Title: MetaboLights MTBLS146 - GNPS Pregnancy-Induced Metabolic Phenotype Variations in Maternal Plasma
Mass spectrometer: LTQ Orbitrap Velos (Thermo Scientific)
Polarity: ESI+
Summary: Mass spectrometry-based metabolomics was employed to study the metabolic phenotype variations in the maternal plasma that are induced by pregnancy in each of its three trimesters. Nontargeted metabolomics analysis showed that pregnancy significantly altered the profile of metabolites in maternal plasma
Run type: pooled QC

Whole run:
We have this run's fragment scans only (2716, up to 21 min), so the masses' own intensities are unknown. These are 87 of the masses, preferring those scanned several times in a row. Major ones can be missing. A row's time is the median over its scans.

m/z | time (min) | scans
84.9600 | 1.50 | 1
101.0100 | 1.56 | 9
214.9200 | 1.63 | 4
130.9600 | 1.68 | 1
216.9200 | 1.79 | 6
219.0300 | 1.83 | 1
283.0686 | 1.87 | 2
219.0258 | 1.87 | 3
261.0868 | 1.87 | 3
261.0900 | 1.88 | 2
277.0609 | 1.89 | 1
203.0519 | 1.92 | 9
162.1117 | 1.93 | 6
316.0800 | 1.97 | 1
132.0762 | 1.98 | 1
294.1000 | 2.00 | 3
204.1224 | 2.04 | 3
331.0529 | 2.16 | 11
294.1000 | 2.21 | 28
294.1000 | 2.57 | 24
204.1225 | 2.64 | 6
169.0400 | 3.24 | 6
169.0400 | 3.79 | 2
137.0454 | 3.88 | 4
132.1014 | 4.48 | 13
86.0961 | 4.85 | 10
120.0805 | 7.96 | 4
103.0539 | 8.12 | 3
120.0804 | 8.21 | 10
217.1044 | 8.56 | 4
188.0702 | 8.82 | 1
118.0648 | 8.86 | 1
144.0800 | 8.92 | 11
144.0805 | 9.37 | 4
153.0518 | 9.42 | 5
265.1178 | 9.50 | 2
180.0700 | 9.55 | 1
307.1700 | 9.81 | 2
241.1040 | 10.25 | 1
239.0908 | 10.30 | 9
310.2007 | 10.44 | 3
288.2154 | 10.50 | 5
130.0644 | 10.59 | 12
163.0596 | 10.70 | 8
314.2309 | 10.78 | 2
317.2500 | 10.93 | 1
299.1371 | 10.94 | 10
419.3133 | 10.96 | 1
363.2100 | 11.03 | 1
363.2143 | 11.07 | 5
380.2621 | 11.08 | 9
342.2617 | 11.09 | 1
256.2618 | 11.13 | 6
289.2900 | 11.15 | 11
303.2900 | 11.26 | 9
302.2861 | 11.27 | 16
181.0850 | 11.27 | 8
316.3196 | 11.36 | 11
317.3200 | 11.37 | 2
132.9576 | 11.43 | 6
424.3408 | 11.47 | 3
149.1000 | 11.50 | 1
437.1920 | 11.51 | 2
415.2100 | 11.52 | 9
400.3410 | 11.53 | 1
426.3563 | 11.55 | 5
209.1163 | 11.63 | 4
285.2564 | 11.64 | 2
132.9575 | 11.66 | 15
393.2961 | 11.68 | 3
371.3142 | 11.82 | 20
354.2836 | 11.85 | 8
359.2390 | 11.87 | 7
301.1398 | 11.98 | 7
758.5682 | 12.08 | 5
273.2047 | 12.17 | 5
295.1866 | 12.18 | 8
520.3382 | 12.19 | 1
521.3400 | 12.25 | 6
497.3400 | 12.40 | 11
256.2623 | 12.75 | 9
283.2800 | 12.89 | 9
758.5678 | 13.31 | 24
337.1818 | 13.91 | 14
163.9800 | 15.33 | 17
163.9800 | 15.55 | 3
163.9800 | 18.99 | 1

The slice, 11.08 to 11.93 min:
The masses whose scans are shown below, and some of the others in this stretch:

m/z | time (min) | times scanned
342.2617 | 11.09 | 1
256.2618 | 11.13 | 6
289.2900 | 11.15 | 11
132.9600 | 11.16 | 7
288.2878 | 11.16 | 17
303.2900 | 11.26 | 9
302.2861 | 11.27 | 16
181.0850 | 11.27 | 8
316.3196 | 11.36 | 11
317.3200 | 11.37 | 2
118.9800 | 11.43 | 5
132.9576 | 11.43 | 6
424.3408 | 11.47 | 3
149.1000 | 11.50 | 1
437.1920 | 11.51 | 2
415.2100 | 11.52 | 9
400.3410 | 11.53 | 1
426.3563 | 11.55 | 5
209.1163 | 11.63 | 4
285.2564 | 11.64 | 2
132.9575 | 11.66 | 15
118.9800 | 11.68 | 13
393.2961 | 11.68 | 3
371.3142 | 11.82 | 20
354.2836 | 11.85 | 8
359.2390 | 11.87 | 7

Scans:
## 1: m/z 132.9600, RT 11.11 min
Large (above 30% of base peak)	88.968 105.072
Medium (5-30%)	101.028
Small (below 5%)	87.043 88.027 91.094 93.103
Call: Reads as inorganic or metal-containing ion. This scan alone may not settle the call.

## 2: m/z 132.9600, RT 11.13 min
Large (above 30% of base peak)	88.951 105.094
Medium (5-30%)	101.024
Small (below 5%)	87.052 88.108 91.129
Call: Reads as inorganic or metal-containing ion. This scan alone may not settle the call.

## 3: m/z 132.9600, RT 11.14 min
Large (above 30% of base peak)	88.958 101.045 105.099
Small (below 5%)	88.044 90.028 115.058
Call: Reads as inorganic or metal-containing ion. This scan alone may not settle the call.

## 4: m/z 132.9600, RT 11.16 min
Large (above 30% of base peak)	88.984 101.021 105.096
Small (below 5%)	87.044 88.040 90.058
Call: Reads as inorganic or metal-containing ion. This scan alone may not settle the call.

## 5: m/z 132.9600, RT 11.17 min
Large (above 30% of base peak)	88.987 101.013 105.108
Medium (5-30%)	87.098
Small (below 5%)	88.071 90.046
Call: Reads as inorganic or metal-containing ion. This scan alone may not settle the call.

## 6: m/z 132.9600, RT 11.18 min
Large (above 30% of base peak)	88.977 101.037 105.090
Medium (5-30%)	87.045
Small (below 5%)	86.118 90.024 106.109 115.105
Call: Reads as inorganic or metal-containing ion. This scan alone may not settle the call.

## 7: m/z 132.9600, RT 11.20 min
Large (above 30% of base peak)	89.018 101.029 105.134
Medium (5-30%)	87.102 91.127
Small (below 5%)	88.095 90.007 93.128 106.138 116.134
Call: Reads as inorganic or metal-containing ion. This scan alone may not settle the call.

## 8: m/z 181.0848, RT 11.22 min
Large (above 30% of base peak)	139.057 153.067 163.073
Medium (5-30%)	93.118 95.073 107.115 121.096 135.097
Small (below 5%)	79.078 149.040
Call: Tentative composition C10H13O3+. This scan alone may not settle the call. Some main peaks are unassigned, so the spectrum may be mixed.

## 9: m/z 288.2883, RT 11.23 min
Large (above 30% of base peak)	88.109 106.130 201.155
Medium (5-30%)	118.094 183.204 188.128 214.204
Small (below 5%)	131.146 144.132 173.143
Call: Tentative composition C17H38NO2+. This scan alone may not settle the call. Some main peaks are unassigned, so the spectrum may be mixed.

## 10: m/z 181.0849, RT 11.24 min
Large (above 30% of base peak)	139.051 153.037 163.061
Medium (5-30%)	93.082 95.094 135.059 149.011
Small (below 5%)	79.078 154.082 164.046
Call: Tentative composition C10H13O3+. This scan alone may not settle the call. Some main peaks are unassigned, so the spectrum may be mixed.

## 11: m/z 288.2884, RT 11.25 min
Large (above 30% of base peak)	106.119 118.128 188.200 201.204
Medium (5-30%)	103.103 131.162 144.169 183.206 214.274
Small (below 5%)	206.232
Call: Tentative composition C17H38NO2+. This scan alone may not settle the call. Some main peaks are unassigned, so the spectrum may be mixed.

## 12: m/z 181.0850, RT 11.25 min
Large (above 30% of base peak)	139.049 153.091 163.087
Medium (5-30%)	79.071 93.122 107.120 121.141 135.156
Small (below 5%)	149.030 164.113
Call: Tentative composition C10H13O3+. This scan alone may not settle the call. Some main peaks are unassigned, so the spectrum may be mixed.

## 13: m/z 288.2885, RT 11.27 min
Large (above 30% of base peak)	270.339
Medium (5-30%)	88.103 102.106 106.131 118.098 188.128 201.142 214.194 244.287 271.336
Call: Tentative composition C17H38NO2+. This scan alone may not settle the call. Some main peaks are unassigned, so the spectrum may be mixed.

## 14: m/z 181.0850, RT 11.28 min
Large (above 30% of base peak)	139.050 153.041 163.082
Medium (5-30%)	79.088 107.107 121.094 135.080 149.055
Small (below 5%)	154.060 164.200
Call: Tentative composition C10H13O3+. This scan alone may not settle the call. Some main peaks are unassigned, so the spectrum may be mixed.

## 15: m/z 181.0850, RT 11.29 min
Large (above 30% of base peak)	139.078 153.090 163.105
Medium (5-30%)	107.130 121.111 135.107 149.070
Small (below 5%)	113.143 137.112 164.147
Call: Tentative composition C10H13O3+. This scan alone may not settle the call. Some main peaks are unassigned, so the spectrum may be mixed.

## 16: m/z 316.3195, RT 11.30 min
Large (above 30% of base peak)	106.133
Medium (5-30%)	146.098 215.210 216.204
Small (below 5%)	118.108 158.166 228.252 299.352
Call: Tentative composition C19H42NO2+. This scan alone may not settle the call. Some main peaks are unassigned, so the spectrum may be mixed.

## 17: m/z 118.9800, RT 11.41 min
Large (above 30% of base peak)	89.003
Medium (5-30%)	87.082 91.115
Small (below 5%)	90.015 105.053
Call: Reads as inorganic or metal-containing ion. This scan alone may not settle the call.

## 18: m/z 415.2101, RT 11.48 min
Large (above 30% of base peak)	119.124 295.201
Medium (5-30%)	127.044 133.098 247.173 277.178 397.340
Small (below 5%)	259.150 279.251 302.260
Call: Tentative composition C24H31O6+. This scan alone may not settle the call. Some main peaks are unassigned, so the spectrum may be mixed.

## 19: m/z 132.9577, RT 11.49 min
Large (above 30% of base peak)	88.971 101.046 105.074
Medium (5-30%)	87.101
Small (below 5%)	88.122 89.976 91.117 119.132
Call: Reads as inorganic or metal-containing ion. This scan alone may not settle the call.

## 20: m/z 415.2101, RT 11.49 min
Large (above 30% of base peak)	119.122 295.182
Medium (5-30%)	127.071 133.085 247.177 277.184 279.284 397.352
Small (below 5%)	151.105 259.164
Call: Tentative composition C24H31O6+. This scan alone may not settle the call. Some main peaks are unassigned, so the spectrum may be mixed.

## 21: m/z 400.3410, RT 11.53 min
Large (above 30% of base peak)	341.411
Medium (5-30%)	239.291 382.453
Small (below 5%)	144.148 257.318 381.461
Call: Tentative composition C23H46NO4+. This scan alone may not settle the call. Some main peaks are unassigned, so the spectrum may be mixed.

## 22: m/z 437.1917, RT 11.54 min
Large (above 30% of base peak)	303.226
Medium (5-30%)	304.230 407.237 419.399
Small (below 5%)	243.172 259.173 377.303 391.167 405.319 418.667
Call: Tentative composition C24H30NaO6+. This ion alone may not settle the call. Some main peaks are unassigned, so the spectrum may be mixed.

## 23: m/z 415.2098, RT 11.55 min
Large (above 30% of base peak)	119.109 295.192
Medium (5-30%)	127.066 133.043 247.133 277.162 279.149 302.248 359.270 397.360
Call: Tentative composition C24H31O6+. This scan alone may not settle the call. Some main peaks are unassigned, so the spectrum may be mixed.

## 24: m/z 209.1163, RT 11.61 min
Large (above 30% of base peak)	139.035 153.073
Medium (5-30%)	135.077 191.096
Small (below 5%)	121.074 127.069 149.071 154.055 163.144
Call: Ion formula C12H17O3+; adduct and structure open. This scan alone may not settle the call. Some main peaks are unassigned, so the spectrum may be mixed.

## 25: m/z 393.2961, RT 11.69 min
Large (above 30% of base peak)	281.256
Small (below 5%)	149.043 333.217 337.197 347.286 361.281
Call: Tentative composition C22H42NaO4+. This ion alone may not settle the call. Some main peaks are unassigned, so the spectrum may be mixed.

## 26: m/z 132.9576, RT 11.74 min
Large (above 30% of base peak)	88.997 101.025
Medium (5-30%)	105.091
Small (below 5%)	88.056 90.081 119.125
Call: Reads as inorganic or metal-containing ion. This scan alone may not settle the call.

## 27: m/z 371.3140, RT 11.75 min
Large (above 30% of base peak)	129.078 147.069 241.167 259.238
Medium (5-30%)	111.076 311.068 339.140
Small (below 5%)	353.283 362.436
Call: Tentative composition C22H43O4+. This scan alone may not settle the call. Some main peaks are unassigned, so the spectrum may be mixed.

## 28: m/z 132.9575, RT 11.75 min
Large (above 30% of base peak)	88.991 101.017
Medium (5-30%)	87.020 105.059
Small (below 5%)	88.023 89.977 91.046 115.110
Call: Reads as inorganic or metal-containing ion. This scan alone may not settle the call.

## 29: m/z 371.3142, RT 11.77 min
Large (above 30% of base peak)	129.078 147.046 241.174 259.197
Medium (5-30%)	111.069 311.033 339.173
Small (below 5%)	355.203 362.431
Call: Tentative composition C22H43O4+. This scan alone may not settle the call. Some main peaks are unassigned, so the spectrum may be mixed.

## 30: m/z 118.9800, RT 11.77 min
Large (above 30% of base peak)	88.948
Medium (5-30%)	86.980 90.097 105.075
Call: Reads as inorganic or metal-containing ion. This scan alone may not settle the call.

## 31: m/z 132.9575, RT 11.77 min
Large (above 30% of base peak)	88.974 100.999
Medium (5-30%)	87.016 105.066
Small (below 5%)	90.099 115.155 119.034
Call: Reads as inorganic or metal-containing ion. This scan alone may not settle the call.

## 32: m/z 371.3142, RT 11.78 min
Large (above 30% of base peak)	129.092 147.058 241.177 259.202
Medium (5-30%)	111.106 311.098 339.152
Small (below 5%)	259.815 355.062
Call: Tentative composition C22H43O4+. This scan alone may not settle the call. Some main peaks are unassigned, so the spectrum may be mixed.

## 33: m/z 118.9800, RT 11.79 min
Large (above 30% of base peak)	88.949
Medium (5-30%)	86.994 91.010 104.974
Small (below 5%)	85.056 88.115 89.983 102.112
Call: Reads as inorganic or metal-containing ion. This scan alone may not settle the call.

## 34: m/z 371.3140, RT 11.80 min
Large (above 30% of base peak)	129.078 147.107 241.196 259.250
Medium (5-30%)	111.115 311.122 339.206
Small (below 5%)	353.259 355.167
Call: Tentative composition C22H43O4+. This scan alone may not settle the call. Some main peaks are unassigned, so the spectrum may be mixed.

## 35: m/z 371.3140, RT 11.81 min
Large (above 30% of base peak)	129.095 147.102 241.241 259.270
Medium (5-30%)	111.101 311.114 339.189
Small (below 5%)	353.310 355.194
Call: Tentative composition C22H43O4+. This scan alone may not settle the call. Some main peaks are unassigned, so the spectrum may be mixed.

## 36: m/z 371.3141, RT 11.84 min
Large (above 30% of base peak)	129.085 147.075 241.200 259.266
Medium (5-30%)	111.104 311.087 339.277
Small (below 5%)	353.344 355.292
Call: Tentative composition C22H43O4+. This scan alone may not settle the call. Some main peaks are unassigned, so the spectrum may be mixed.

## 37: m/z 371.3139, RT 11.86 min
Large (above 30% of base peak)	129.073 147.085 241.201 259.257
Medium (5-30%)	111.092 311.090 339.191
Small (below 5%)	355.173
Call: Tentative composition C22H43O4+. This scan alone may not settle the call. Some main peaks are unassigned, so the spectrum may be mixed.

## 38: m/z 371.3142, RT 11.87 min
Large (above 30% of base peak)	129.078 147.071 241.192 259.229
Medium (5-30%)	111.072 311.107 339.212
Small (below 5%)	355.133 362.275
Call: Tentative composition C22H43O4+. This scan alone may not settle the call. Some main peaks are unassigned, so the spectrum may be mixed.

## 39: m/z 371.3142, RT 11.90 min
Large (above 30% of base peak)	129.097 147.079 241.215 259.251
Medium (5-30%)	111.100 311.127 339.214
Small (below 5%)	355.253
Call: Tentative composition C22H43O4+. This scan alone may not settle the call. Some main peaks are unassigned, so the spectrum may be mixed.

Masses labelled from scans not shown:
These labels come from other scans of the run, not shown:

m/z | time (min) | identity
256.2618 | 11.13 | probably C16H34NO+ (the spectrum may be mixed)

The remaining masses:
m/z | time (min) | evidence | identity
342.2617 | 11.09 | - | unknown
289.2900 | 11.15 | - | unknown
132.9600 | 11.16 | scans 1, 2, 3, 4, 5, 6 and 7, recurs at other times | probably an inorganic or metal-containing ion (perhaps background, or a peak's tail)
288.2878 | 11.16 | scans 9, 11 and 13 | tentatively C17H38NO2+ (the spectrum may be mixed)
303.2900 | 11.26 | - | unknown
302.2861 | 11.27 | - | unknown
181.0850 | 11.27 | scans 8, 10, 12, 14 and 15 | tentatively C10H13O3+ (the spectrum may be mixed)
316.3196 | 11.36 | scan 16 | tentatively C19H42NO2+ (the spectrum may be mixed)
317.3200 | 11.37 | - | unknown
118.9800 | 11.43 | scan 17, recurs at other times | probably an inorganic or metal-containing ion (perhaps background, or a peak's tail)
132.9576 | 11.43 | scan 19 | probably an inorganic or metal-containing ion
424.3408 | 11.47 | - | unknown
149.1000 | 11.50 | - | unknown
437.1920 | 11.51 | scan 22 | tentatively C24H30NaO6+ (the spectrum may be mixed)
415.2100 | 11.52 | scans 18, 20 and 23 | tentatively C24H31O6+ (the spectrum may be mixed)
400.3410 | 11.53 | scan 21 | tentatively C23H46NO4+ (the spectrum may be mixed)
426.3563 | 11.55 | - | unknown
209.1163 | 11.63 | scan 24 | probably C12H17O3+ (the spectrum may be mixed)
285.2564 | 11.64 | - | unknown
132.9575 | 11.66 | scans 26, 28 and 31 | probably an inorganic or metal-containing ion
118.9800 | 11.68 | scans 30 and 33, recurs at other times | probably an inorganic or metal-containing ion (perhaps background, or a peak's tail)
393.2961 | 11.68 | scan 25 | tentatively C22H42NaO4+ (the spectrum may be mixed)
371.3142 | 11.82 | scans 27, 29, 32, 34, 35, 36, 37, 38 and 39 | tentatively C22H43O4+ (the spectrum may be mixed)
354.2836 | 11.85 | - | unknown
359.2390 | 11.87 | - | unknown